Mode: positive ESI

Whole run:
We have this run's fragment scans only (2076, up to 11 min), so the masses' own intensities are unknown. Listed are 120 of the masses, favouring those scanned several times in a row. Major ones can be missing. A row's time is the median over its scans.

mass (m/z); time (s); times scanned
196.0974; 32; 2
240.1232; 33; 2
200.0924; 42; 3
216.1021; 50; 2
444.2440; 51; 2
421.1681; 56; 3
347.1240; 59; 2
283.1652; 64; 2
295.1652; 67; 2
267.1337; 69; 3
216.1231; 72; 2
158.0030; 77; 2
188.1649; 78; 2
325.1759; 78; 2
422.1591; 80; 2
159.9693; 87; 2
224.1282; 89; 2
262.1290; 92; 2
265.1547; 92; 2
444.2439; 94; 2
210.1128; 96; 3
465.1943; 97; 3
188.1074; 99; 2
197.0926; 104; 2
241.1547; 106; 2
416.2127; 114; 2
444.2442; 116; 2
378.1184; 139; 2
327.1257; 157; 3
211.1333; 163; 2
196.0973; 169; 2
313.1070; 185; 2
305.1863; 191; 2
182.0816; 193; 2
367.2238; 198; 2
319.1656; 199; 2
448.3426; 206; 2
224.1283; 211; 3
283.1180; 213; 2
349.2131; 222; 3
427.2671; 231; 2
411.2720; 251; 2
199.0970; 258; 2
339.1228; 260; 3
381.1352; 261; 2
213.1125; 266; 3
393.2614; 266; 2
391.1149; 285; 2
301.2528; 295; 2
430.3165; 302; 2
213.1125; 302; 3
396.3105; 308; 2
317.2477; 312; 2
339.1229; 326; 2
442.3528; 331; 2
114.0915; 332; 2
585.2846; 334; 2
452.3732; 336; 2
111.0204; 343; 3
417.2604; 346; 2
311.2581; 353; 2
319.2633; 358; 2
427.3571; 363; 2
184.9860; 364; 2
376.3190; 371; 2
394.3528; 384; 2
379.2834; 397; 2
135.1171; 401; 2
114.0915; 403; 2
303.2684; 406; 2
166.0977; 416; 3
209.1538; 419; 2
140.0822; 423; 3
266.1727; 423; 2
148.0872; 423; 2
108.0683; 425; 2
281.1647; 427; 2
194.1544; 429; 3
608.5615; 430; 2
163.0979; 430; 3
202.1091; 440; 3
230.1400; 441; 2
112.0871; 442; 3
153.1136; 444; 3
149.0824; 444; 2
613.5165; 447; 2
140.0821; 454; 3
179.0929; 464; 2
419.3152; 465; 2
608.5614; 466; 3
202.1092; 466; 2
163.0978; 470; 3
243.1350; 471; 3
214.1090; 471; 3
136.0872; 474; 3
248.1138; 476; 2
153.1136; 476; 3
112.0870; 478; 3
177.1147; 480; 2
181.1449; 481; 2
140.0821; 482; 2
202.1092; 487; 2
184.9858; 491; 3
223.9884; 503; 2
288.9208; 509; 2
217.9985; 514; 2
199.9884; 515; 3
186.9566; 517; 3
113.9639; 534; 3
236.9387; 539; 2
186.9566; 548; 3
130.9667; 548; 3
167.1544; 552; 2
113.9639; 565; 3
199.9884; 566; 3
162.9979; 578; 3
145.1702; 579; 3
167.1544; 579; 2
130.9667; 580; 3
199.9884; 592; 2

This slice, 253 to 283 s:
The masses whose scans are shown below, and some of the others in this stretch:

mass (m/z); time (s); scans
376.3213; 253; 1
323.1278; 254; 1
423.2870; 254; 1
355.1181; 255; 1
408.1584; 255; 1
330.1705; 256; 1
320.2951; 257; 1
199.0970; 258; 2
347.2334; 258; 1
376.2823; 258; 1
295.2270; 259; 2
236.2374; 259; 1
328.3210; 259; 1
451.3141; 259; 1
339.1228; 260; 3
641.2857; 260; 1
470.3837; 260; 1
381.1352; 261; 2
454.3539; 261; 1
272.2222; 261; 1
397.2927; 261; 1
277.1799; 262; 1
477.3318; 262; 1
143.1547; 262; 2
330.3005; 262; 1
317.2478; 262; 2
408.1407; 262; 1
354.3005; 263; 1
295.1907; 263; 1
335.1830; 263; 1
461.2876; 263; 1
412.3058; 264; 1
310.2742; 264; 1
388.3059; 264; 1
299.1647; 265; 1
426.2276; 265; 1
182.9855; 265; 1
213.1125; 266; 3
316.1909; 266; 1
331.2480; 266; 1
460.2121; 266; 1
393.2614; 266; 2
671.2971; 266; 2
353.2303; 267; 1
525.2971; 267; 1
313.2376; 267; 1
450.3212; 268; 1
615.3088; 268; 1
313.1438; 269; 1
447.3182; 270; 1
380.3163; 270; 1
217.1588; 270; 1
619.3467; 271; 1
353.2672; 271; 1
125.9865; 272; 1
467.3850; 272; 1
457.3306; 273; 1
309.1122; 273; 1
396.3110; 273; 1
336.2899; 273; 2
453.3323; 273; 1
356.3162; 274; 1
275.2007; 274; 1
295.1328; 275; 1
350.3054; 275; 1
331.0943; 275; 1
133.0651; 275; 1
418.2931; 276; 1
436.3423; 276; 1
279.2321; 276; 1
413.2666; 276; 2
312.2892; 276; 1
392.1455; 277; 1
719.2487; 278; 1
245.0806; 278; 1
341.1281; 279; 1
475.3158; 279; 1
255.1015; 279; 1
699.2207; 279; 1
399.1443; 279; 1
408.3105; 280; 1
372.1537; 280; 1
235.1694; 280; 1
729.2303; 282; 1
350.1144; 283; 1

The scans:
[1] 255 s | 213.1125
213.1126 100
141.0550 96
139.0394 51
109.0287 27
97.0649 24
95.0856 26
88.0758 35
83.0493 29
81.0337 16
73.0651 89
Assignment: Likely formula C11H16O4 ([M+H]+, ion C11H17O4+). Estimated probability 0.72.
Peak formulas, by exact mass:
m/z 213.1126 precursor
m/z 141.0550 C7H9O3+
m/z 139.0394 C7H7O3+
m/z 109.0287 C6H5O2+
m/z 97.0649 C6H9O+
m/z 95.0856 C7H11+
m/z 83.0493 C5H7O+
m/z 81.0337 C5H5O+
m/z 73.0651 C4H9O+

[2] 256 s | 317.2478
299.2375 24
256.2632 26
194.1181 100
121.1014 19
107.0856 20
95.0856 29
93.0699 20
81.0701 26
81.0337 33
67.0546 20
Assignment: Likely formula C21H32O2 ([M+H]+, ion C21H33O2+). Estimated probability 0.83.
Peak formulas, by exact mass:
m/z 299.2375 C21H31O+
m/z 121.1014 C9H13+
m/z 107.0856 C8H11+
m/z 95.0856 C7H11+
m/z 93.0699 C7H9+
m/z 81.0701 C6H9+
m/z 81.0337 C5H5O+
m/z 67.0546 C5H7+

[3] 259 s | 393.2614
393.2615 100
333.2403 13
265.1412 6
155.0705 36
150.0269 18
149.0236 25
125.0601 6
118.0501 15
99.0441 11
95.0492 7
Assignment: Likely formula C21H38O5 ([M+Na]+, ion C21H38NaO5+). A better scan would help confirm this. Estimated probability 0.92.
Peak formulas, by exact mass:
m/z 393.2615 precursor
m/z 333.2403 C19H34NaO3+
m/z 265.1412 C13H22NaO4+
m/z 155.0705 C8H11O3+
m/z 125.0601 C7H9O2+
m/z 99.0441 C5H7O2+
m/z 95.0492 C6H7O+
Candidates for C21H38O5 [M+Na]+, with the chance of each:
1,4r-diacetoxy-2r-hydroxy-n-heptadeca-16-ene, C=CCCCCCCCCCCCC(CC(O)COC(C)=O)OC(C)=O 0.05
[(2R,4R)-2-acetyloxy-1-hydroxyheptadec-16-en-4-yl] acetate, C=CCCCCCCCCCCCC(CC(CO)OC(C)=O)OC(C)=O 0.03
other 0.92

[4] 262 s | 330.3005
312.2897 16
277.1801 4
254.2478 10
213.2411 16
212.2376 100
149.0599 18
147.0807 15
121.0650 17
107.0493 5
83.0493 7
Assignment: Likely formula C19H39NO3 ([M+H]+, ion C19H40NO3+). Estimated probability 0.74.
Peak formulas, by exact mass:
m/z 312.2897 C19H38NO2+
m/z 254.2478 C16H32NO+
m/z 212.2376 C14H30N+
m/z 121.0650 C8H9O+
m/z 107.0493 C7H7O+
m/z 83.0493 C5H7O+

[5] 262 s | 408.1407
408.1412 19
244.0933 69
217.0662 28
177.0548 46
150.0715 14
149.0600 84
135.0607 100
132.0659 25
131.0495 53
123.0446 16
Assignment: Composition C24H20F2NO3+; not identified further. Estimated probability 0.99.
Peak formulas, by exact mass:
m/z 408.1412 precursor
m/z 244.0933 C15H12F2N+
m/z 217.0662 C13H10FO2+
m/z 177.0548 C10H9O3+
m/z 150.0715 C9H9FN+
m/z 149.0600 C9H9O2+
m/z 135.0607 C9H8F+
m/z 132.0659 C5H10NO3+
Candidates for C24H21F2NO4 [M+H-H2O]+, with the chance of each:
O=C1C(CCC(O)c2ccc(F)cc2)C(c2ccc(O)c(O)c2)N1c1ccc(F)cc1 0.21
O=C1C(CCC(O)c2ccc(F)cc2)C(c2ccc(O)cc2O)N1c1ccc(F)cc1 0.09
other 0.70

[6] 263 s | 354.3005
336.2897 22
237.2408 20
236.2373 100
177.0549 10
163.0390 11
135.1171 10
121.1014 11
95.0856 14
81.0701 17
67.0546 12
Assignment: Likely formula C21H39NO3 ([M+H]+, ion C21H40NO3+). Estimated probability 0.89.
Peak formulas, by exact mass:
m/z 336.2897 C21H38NO2+
m/z 236.2373 C16H30N+
m/z 135.1171 C10H15+
m/z 121.1014 C9H13+
m/z 95.0856 C7H11+
m/z 81.0701 C6H9+
m/z 67.0546 C5H7+

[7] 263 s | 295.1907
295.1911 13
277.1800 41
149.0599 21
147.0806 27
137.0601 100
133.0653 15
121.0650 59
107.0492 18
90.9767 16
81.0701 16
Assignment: Composition C17H27O4+; not identified further. Estimated probability 0.99.
Peak formulas, by exact mass:
m/z 295.1911 precursor
m/z 277.1800 C17H25O3+
m/z 149.0599 C9H9O2+
m/z 147.0806 C10H11O+
m/z 137.0601 C8H9O2+
m/z 133.0653 C9H9O+
m/z 121.0650 C8H9O+
m/z 107.0492 C7H7O+
m/z 81.0701 C6H9+

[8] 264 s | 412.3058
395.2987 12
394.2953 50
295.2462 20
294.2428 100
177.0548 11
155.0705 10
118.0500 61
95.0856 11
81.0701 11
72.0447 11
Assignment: Likely formula C23H41NO5 ([M+H]+, ion C23H42NO5+). Estimated probability 0.73.
Peak formulas, by exact mass:
m/z 394.2953 C23H40NO4+
m/z 294.2428 C18H32NO2+
m/z 177.0548 C10H9O3+
m/z 155.0705 C8H11O3+
m/z 118.0500 C4H8NO3+
m/z 95.0856 C7H11+
m/z 81.0701 C6H9+
m/z 72.0447 C3H6NO+

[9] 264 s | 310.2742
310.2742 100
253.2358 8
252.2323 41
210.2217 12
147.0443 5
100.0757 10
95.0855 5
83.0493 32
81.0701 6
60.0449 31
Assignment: Composition C19H36NO2+; not identified further. Estimated probability 0.96.
Peak formulas, by exact mass:
m/z 310.2742 precursor
m/z 252.2323 C16H30NO+
m/z 210.2217 C14H28N+
m/z 100.0757 C5H10NO+
m/z 95.0855 C7H11+
m/z 83.0493 C5H7O+
m/z 81.0701 C6H9+
m/z 60.0449 C2H6NO+

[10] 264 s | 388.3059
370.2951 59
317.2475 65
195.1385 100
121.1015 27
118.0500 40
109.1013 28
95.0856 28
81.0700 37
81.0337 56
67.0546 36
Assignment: Comes out with scan 3, and together they fit one molecule, C21H38O5, as [M+Na]+ there and [M+NH4]+ here. The ion is then C21H42NO5+.
Peak formulas, by exact mass:
m/z 370.2951 C21H40NO4+
m/z 317.2475 C21H33O2+
m/z 195.1385 C12H19O2+
m/z 121.1015 C9H13+
m/z 109.1013 C8H13+
m/z 95.0856 C7H11+
m/z 81.0700 C6H9+
m/z 81.0337 C5H5O+
m/z 67.0546 C5H7+

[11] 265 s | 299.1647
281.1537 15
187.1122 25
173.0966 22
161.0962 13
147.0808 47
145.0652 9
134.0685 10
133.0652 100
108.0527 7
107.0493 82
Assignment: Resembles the [M+H-H2O]+ spectrum of Enterodiol (OCC(Cc1cccc(O)c1)C(CO)Cc1cccc(O)c1, m/z 285.1485); the precursor differs by +CH2. That gives C19H23O3+. Likely change: one more CH2 (methylated form or homolog). The link is tentative.
Peak formulas, by exact mass:
m/z 281.1537 C19H21O2+
m/z 187.1122 C13H15O+
m/z 173.0966 C12H13O+
m/z 161.0962 C11H13O+
m/z 147.0808 C10H11O+
m/z 145.0652 C10H9O+
m/z 133.0652 C9H9O+
m/z 107.0493 C7H7O+

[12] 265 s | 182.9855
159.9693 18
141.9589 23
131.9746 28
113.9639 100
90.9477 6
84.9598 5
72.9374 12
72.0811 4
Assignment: Likely inorganic or metal-containing ion. Estimated probability 0.80.

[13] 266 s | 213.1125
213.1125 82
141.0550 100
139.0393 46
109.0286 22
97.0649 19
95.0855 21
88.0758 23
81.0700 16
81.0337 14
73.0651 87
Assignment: Likely formula C11H16O4 ([M+H]+, ion C11H17O4+). Estimated probability 0.72.
Peak formulas, by exact mass:
m/z 213.1125 precursor
m/z 141.0550 C7H9O3+
m/z 139.0393 C7H7O3+
m/z 109.0286 C6H5O2+
m/z 97.0649 C6H9O+
m/z 95.0855 C7H11+
m/z 81.0700 C6H9+
m/z 81.0337 C5H5O+
m/z 73.0651 C4H9O+

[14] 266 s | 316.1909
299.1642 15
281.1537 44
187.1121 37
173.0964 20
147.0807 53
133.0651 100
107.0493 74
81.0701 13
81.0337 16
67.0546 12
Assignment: Likely formula C19H22O3 ([M+NH4]+, ion C19H26NO3+). Estimated probability 0.96.
Peak formulas, by exact mass:
m/z 299.1642 C19H23O3+
m/z 281.1537 C19H21O2+
m/z 187.1121 C13H15O+
m/z 173.0964 C12H13O+
m/z 147.0807 C10H11O+
m/z 133.0651 C9H9O+
m/z 107.0493 C7H7O+
m/z 81.0701 C6H9+
m/z 81.0337 C5H5O+
m/z 67.0546 C5H7+
Candidates for C19H22O3 [M+NH4]+, with the chance of each:
1,7-bis(3-hydroxyphenyl)heptan-3-one, O=C(CCCCc1cccc(O)c1)CCc1cccc(O)c1 0.26
1,7-bis(3-hydroxyphenyl)heptan-4-one, O=C(CCCc1cccc(O)c1)CCCc1cccc(O)c1 0.04
other 0.70

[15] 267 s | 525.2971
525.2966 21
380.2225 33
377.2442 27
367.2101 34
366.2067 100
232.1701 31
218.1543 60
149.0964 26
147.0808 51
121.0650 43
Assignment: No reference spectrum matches. Candidate ion formulas, none certain: C30H41N2O6+ 0.16. Small ions: 149.0964 C10H13O+, 121.0650 C8H9O+.

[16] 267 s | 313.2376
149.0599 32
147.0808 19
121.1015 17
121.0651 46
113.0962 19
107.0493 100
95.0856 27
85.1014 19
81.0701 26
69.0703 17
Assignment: Composition C18H33O4+; not identified further. Estimated probability 1.00.
Peak formulas, by exact mass:
m/z 149.0599 C9H9O2+
m/z 147.0808 C10H11O+
m/z 121.1015 C9H13+
m/z 121.0651 C8H9O+
m/z 113.0962 C7H13O+
m/z 107.0493 C7H7O+
m/z 95.0856 C7H11+
m/z 85.1014 C6H13+
m/z 81.0701 C6H9+
m/z 69.0703 C5H9+

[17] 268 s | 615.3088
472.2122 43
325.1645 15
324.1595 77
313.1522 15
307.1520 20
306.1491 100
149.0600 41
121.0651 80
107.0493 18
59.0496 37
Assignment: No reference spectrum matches. No formula scored well. Small ions: 121.0651 C8H9O+, 107.0493 C7H7O+, 59.0496 C3H7O+.

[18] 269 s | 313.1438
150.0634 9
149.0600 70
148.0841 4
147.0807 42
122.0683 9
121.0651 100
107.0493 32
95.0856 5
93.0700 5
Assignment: Composition C19H21O4+; not identified further. Estimated probability 1.00. Class: Diarylheptanoids.
Peak formulas, by exact mass:
m/z 149.0600 C9H9O2+
m/z 147.0807 C10H11O+
m/z 121.0651 C8H9O+
m/z 107.0493 C7H7O+
m/z 95.0856 C7H11+
m/z 93.0700 C7H9+

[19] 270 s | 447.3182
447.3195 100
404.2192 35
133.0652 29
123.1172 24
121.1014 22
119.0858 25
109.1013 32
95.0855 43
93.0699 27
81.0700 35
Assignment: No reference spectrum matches. No formula scored well. Small ions: 123.1172 C9H15+, 121.1014 C9H13+, 119.0858 C9H11+, 109.1013 C8H13+, 95.0855 C7H11+, 93.0699 C7H9+, 81.0700 C6H9+.

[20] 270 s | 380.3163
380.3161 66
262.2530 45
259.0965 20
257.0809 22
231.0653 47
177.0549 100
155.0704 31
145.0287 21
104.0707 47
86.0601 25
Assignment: Composition C23H42NO3+; not identified further. A better scan would help confirm this.

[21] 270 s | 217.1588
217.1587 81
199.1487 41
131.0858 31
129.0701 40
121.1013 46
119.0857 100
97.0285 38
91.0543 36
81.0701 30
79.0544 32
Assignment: Composition C15H21O+; not identified further. Estimated probability 1.00.
Peak formulas, by exact mass:
m/z 217.1587 precursor
m/z 199.1487 C15H19+
m/z 131.0858 C10H11+
m/z 129.0701 C10H9+
m/z 121.1013 C9H13+
m/z 119.0857 C9H11+
m/z 91.0543 C7H7+
m/z 81.0701 C6H9+
m/z 79.0544 C6H7+

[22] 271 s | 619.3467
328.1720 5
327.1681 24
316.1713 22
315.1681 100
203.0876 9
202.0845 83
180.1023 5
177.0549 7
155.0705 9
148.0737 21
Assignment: [M+Na]+ of C33H48N4O6, probably Stercobilinogen, CCC1C(=O)NC(Cc2[nH]c(Cc3[nH]c(CC4NC(=O)C(C)C4CC)c(C)c3CCC(=O)O)c(CCC(=O)O)c2C)C1C. Estimated probability 0.75.
Peak formulas, by exact mass:
m/z 327.1681 C17H24N2NaO3+
m/z 315.1681 C16H24N2NaO3+
m/z 202.0845 C10H13NNaO2+
m/z 180.1023 C10H14NO2+
m/z 177.0549 C10H9O3+
m/z 155.0705 C8H11O3+
m/z 148.0737 C7H11NNaO+
Candidates for C33H48N4O6 [M+Na]+, with the chance of each:
Stercobilinogen, CCC1C(=O)NC(Cc2[nH]c(Cc3[nH]c(CC4NC(=O)C(C)C4CC)c(C)c3CCC(=O)O)c(CCC(=O)O)c2C)C1C 0.75
other 0.25

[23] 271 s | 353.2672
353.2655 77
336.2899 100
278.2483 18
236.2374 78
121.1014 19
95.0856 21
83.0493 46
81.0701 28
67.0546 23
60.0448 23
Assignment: Ion formula probably C21H37O4+. A better scan would help confirm this.

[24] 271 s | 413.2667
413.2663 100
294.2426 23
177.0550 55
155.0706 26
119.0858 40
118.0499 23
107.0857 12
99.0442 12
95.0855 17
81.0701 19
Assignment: Ion formula probably C24H38NaO4+. Estimated probability 0.86.
Peak formulas, by exact mass:
m/z 413.2663 precursor
m/z 177.0550 C10H9O3+
m/z 155.0706 C8H11O3+
m/z 119.0858 C9H11+
m/z 107.0857 C8H11+
m/z 99.0442 C5H7O2+
m/z 95.0855 C7H11+
m/z 81.0701 C6H9+

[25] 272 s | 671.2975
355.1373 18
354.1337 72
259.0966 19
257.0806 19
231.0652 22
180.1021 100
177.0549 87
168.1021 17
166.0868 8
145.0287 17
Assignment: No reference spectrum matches. No formula scored well. Small ions: 166.0868 C9H12NO2+.

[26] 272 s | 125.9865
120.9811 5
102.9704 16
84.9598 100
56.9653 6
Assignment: Reads as calcium adduct ion (CaC3H4NO2+). Estimated probability 0.65.

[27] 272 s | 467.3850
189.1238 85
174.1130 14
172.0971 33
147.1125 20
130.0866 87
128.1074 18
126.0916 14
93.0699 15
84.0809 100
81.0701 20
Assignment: Composition C27H51N2O4+; not identified further. Estimated probability 0.91. Class: Carboxylic acids and derivatives. A better scan would help confirm this.
Peak formulas, by exact mass:
m/z 189.1238 C8H17N2O3+
m/z 174.1130 C8H16NO3+
m/z 172.0971 C8H14NO3+
m/z 147.1125 C6H15N2O2+
m/z 130.0866 C6H12NO2+
m/z 128.1074 C7H14NO+
m/z 126.0916 C7H12NO+
m/z 93.0699 C7H9+
m/z 84.0809 C5H10N+
m/z 81.0701 C6H9+

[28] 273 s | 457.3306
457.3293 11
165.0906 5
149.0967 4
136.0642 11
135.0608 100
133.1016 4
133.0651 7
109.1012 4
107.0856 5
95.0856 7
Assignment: Ion formula probably C29H45O4+. A better scan would help confirm this. Some main peaks are unassigned, so the spectrum may be mixed.

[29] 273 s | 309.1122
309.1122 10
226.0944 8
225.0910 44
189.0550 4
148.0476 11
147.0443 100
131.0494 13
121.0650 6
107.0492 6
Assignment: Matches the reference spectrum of Bisdemethoxycurcumin. Formula C19H16O4, ion [M+H]+, structure O=C(C=Cc1ccc(O)cc1)CC(=O)C=Cc1ccc(O)cc1. Could also be 5-hydroxy-1,7-bis(4-hydroxyphenyl)hepta-1,4,6-trien-3-one (O=C(C=Cc1ccc(O)cc1)C=C(O)C=Cc1ccc(O)cc1). Compound class: Diarylheptanoids.
Peak formulas, by exact mass:
m/z 309.1122 precursor
m/z 225.0910 C15H13O2+
m/z 189.0550 C11H9O3+
m/z 147.0443 C9H7O2+
m/z 131.0494 C9H7O+
m/z 121.0650 C8H9O+
m/z 107.0492 C7H7O+

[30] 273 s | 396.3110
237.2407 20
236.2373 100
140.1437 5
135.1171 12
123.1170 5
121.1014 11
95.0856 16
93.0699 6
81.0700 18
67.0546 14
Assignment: Composition C23H42NO4+; not identified further. Estimated probability 0.94. Class: Fatty Acyls.
Peak formulas, by exact mass:
m/z 236.2373 C16H30N+
m/z 140.1437 C9H18N+
m/z 135.1171 C10H15+
m/z 123.1170 C9H15+
m/z 121.1014 C9H13+
m/z 95.0856 C7H11+
m/z 93.0699 C7H9+
m/z 81.0700 C6H9+
m/z 67.0546 C5H7+

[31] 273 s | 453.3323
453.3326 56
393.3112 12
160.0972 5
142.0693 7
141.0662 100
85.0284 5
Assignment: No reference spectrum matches. Candidate ion formulas, none certain: C25H45N2O5+ 0.67. If C25H45N2O5+: assigned ions: 393.3112 C23H41N2O3+, 160.0972 C7H14NO3+, 141.0662 C6H9N2O2+, 85.0284 C4H5O2+. Neutral losses: C2H4O2 to 393.3112.

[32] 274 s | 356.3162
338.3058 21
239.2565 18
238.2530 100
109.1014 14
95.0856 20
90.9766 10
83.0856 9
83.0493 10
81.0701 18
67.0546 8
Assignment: Likely formula C21H41NO3 ([M+H]+, ion C21H42NO3+). Estimated probability 0.81.
Peak formulas, by exact mass:
m/z 338.3058 C21H40NO2+
m/z 238.2530 C16H32N+
m/z 109.1014 C8H13+
m/z 95.0856 C7H11+
m/z 83.0856 C6H11+
m/z 83.0493 C5H7O+
m/z 81.0701 C6H9+
m/z 67.0546 C5H7+

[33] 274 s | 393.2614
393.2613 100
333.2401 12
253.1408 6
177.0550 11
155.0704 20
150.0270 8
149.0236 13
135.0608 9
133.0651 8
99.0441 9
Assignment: Likely formula C21H38O5 ([M+Na]+, ion C21H38NaO5+). A better scan would help confirm this. Estimated probability 0.92.
Peak formulas, by exact mass:
m/z 393.2613 precursor
m/z 333.2401 C19H34NaO3+
m/z 253.1408 C12H22NaO4+
m/z 155.0704 C8H11O3+
m/z 133.0651 C9H9O+
m/z 99.0441 C5H7O2+
Candidates for C21H38O5 [M+Na]+, with the chance of each:
1,4r-diacetoxy-2r-hydroxy-n-heptadeca-16-ene, C=CCCCCCCCCCCCC(CC(O)COC(C)=O)OC(C)=O 0.05
[(2R,4R)-2-acetyloxy-1-hydroxyheptadec-16-en-4-yl] acetate, C=CCCCCCCCCCCCC(CC(CO)OC(C)=O)OC(C)=O 0.03
other 0.92

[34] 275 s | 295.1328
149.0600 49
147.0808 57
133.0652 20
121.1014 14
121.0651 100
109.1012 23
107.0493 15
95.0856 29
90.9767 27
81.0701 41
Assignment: Ion formula probably C19H19O3+. Estimated probability 0.75.
Peak formulas, by exact mass:
m/z 149.0600 C9H9O2+
m/z 147.0808 C10H11O+
m/z 133.0652 C9H9O+
m/z 121.1014 C9H13+
m/z 121.0651 C8H9O+
m/z 109.1012 C8H13+
m/z 107.0493 C7H7O+
m/z 95.0856 C7H11+
m/z 81.0701 C6H9+

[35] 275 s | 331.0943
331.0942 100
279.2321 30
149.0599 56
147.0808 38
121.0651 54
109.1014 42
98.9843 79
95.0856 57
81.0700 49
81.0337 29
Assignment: Comes out with scan 29, and together they fit one molecule, C19H16O4, as [M+H]+ there and [M+Na]+ here. [M+Na]+ of C19H16O4, probably Bisdemethoxycurcumin, O=C(C=Cc1ccc(O)cc1)CC(=O)C=Cc1ccc(O)cc1. Estimated probability 0.82. Class: Diarylheptanoids. Another ion of the same compound would help confirm this.
Peak formulas, by exact mass:
m/z 331.0942 precursor
m/z 149.0599 C9H9O2+ (*C(=O)C=Cc1ccc(O)cc1)
m/z 147.0808 C10H11O+
m/z 121.0651 C8H9O+ (*C=Cc1ccc(O)cc1)
m/z 95.0856 C7H11+
m/z 81.0700 C6H9+
m/z 81.0337 C5H5O+

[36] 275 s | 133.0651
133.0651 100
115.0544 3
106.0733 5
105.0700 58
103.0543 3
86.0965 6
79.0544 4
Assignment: The ion is best explained as C9H9O+.
Peak formulas, by exact mass:
m/z 133.0651 precursor
m/z 115.0544 C9H7+
m/z 105.0700 C8H9+
m/z 103.0543 C8H7+
m/z 79.0544 C6H7+

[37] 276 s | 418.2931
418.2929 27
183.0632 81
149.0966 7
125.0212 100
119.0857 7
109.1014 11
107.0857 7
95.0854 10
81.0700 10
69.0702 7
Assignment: Ion formula probably C23H41NNaO4+. Another ion of the same compound would help confirm this. Estimated probability 0.67.
Peak formulas, by exact mass:
m/z 418.2929 precursor
m/z 183.0632 C7H12NaO4+
m/z 149.0966 C10H13O+
m/z 125.0212 C4H6NaO3+
m/z 119.0857 C9H11+
m/z 109.1014 C8H13+
m/z 107.0857 C8H11+
m/z 95.0854 C7H11+
m/z 81.0700 C6H9+
m/z 69.0702 C5H9+

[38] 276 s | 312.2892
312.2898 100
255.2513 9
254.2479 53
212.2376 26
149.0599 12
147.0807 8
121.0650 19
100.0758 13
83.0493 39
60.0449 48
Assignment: Composition C19H38NO2+; not identified further. Estimated probability 0.97.
Peak formulas, by exact mass:
m/z 312.2898 precursor
m/z 254.2479 C16H32NO+
m/z 212.2376 C14H30N+
m/z 121.0650 C8H9O+
m/z 100.0758 C5H10NO+
m/z 83.0493 C5H7O+
m/z 60.0449 C2H6NO+

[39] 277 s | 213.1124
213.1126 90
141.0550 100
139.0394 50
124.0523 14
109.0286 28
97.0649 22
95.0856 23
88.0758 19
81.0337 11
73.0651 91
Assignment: Likely formula C11H16O4 ([M+H]+, ion C11H17O4+). Estimated probability 0.81.
Peak formulas, by exact mass:
m/z 213.1126 precursor
m/z 141.0550 C7H9O3+
m/z 139.0394 C7H7O3+
m/z 124.0523 C7H8O2+•
m/z 109.0286 C6H5O2+
m/z 97.0649 C6H9O+
m/z 95.0856 C7H11+
m/z 81.0337 C5H5O+
m/z 73.0651 C4H9O+

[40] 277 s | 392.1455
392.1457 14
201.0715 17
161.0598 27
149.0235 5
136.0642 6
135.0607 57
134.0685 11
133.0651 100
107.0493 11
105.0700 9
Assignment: Ezetimibe, C24H21F2NO3, [M+H-H2O]+, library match (level 2). SMILES O=C1C(CCC(O)c2ccc(F)cc2)C(c2ccc(O)cc2)N1c1ccc(F)cc1 Regioisomers cannot be ruled out by MS2. Belongs to Organoheterocyclic compounds / Lactams.
Peak formulas, by exact mass:
m/z 392.1457 precursor
m/z 161.0598 C10H9O2+
m/z 135.0607 C9H8F+
m/z 133.0651 C9H9O+
m/z 107.0493 C7H7O+
m/z 105.0700 C8H9+

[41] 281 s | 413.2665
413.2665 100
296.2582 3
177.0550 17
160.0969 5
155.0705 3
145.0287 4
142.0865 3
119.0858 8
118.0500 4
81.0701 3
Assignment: Ion formula probably C24H38NaO4+. Estimated probability 0.68.
Peak formulas, by exact mass:
m/z 413.2665 precursor
m/z 177.0550 C10H9O3+
m/z 155.0705 C8H11O3+
m/z 145.0287 C9H5O2+
m/z 119.0858 C9H11+
m/z 81.0701 C6H9+
Candidates for C24H38O4 [M+Na]+, with the chance of each:
3a,7k-chenodeoxy-cholic-acid, CC(CCC(=O)O)C1CCC2C3C(=O)CC4CC(O)CCC4(C)C3CCC12C 0.12
12-Ketolithocholic acid, CC(CCC(=O)O)C1CCC2C3CCC4CC(O)CCC4(C)C3CC(=O)C12C 0.07
tetradecyl (E)-3-(4-hydroxy-3-methoxyphenyl)prop-2-enoate, CCCCCCCCCCCCCCOC(=O)C=Cc1ccc(O)c(OC)c1 0.06
12alpha-hydroxy-3-oxo-5beta-cholan-24-oate, CC(CCC(=O)O)C1CCC2C3CCC4CC(=O)CCC4(C)C3CC(O)C12C 0.05
COc1cc(C=CC(=O)OCCCCCCCCCCCC(C)C)ccc1O (in silico) 0.04
other 0.66

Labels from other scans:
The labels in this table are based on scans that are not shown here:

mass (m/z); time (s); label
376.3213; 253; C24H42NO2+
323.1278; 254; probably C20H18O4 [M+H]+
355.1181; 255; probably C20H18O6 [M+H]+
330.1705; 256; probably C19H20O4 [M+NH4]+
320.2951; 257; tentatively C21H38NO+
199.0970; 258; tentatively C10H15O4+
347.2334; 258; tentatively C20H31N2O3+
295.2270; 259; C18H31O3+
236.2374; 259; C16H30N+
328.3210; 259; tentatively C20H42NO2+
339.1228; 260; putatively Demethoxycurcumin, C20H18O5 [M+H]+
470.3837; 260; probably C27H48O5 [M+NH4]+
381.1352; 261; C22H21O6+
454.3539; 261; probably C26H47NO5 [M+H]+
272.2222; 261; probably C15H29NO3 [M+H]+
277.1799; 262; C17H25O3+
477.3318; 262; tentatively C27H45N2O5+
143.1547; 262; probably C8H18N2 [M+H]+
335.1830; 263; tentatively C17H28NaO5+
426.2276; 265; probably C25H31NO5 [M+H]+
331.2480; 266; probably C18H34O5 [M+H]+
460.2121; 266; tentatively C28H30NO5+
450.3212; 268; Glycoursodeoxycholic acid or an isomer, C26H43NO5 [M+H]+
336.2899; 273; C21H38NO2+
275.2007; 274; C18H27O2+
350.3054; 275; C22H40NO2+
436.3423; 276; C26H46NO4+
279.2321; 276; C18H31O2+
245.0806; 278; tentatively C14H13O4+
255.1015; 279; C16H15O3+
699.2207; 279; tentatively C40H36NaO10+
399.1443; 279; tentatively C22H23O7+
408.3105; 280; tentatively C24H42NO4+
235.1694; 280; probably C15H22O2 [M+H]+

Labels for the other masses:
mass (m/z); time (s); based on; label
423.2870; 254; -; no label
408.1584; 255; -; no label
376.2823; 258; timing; probably [M+Na]+ of the molecule that gives 354.3005 (C21H39NO3)
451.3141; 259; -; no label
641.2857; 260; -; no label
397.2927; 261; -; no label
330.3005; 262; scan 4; probably C19H39NO3 [M+H]+
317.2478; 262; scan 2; probably C21H32O2 [M+H]+
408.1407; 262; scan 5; C24H20F2NO3+
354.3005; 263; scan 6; probably C21H39NO3 [M+H]+
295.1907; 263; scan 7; C17H27O4+
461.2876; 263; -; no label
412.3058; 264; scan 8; probably C23H41NO5 [M+H]+
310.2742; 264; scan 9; C19H36NO2+
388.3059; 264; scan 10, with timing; probably [M+NH4]+ of the molecule that gives 393.2614 (C21H38O5)
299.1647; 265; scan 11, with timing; probably [M+H]+ of the molecule that gives 316.1909 (C19H22O3)
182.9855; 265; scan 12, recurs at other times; probably an inorganic or metal-containing ion (perhaps background, or a peak's tail)
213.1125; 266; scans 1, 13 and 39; probably C11H16O4 [M+H]+
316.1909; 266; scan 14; probably C19H22O3 [M+NH4]+
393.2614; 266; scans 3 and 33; probably C21H38O5 [M+Na]+
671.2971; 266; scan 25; no label
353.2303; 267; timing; probably [M+Na]+ of the molecule that gives 331.2480 (C18H34O5)
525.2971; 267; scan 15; no label
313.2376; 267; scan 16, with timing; probably [M+H-H2O]+ of the molecule that gives 331.2480 (C18H34O5)
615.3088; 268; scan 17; no label
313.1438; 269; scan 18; C19H21O4+
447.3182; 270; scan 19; no label
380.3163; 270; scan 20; probably C23H42NO3+
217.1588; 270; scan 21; C15H21O+
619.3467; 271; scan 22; likely Stercobilinogen, C33H48N4O6 [M+Na]+
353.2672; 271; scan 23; tentatively C21H37O4+
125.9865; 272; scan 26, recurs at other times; probably a calcium adduct ion (perhaps background, or a peak's tail)
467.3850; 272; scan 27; probably C27H51N2O4+
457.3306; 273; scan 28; tentatively C29H45O4+ (the spectrum may be mixed)
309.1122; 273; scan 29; putatively Bisdemethoxycurcumin or an isomer, C19H16O4 [M+H]+
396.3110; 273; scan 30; C23H42NO4+
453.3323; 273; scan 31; no label
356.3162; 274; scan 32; probably C21H41NO3 [M+H]+
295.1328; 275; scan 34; tentatively C19H19O3+
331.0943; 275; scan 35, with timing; probably [M+Na]+ of the molecule that gives 309.1122 (putatively Bisdemethoxycurcumin or an isomer)
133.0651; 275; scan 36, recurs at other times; C9H9O+ (perhaps background, or a peak's tail)
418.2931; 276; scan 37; tentatively C23H41NNaO4+
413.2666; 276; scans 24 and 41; tentatively C24H38NaO4+
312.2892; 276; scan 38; C19H38NO2+
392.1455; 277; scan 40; putatively Ezetimibe, C24H21F2NO3 [M+H-H2O]+
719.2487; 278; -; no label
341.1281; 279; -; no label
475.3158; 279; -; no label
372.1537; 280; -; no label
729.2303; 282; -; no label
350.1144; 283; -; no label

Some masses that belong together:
- At 263 s, 2 masses probably come from one molecule, C21H39NO3: 354.3005 [M+H]+ and 376.2823 [M+Na]+.
- At 266 s, 2 masses probably come from one molecule, C19H22O3: 316.1909 [M+NH4]+ and 299.1647 [M+H]+.
- At 266 s, 3 masses probably come from one molecule, C18H34O5: 331.2480 [M+H]+, 353.2303 [M+Na]+ and 313.2376 [M+H-H2O]+.
- At 266 s, 2 masses probably come from one molecule, C21H38O5: 393.2614 [M+Na]+ and 388.3059 [M+NH4]+.
- At 273 s, 2 masses probably come from one molecule, putatively Bisdemethoxycurcumin or an isomer (C19H16O4): 309.1122 [M+H]+ and 331.0943 [M+Na]+.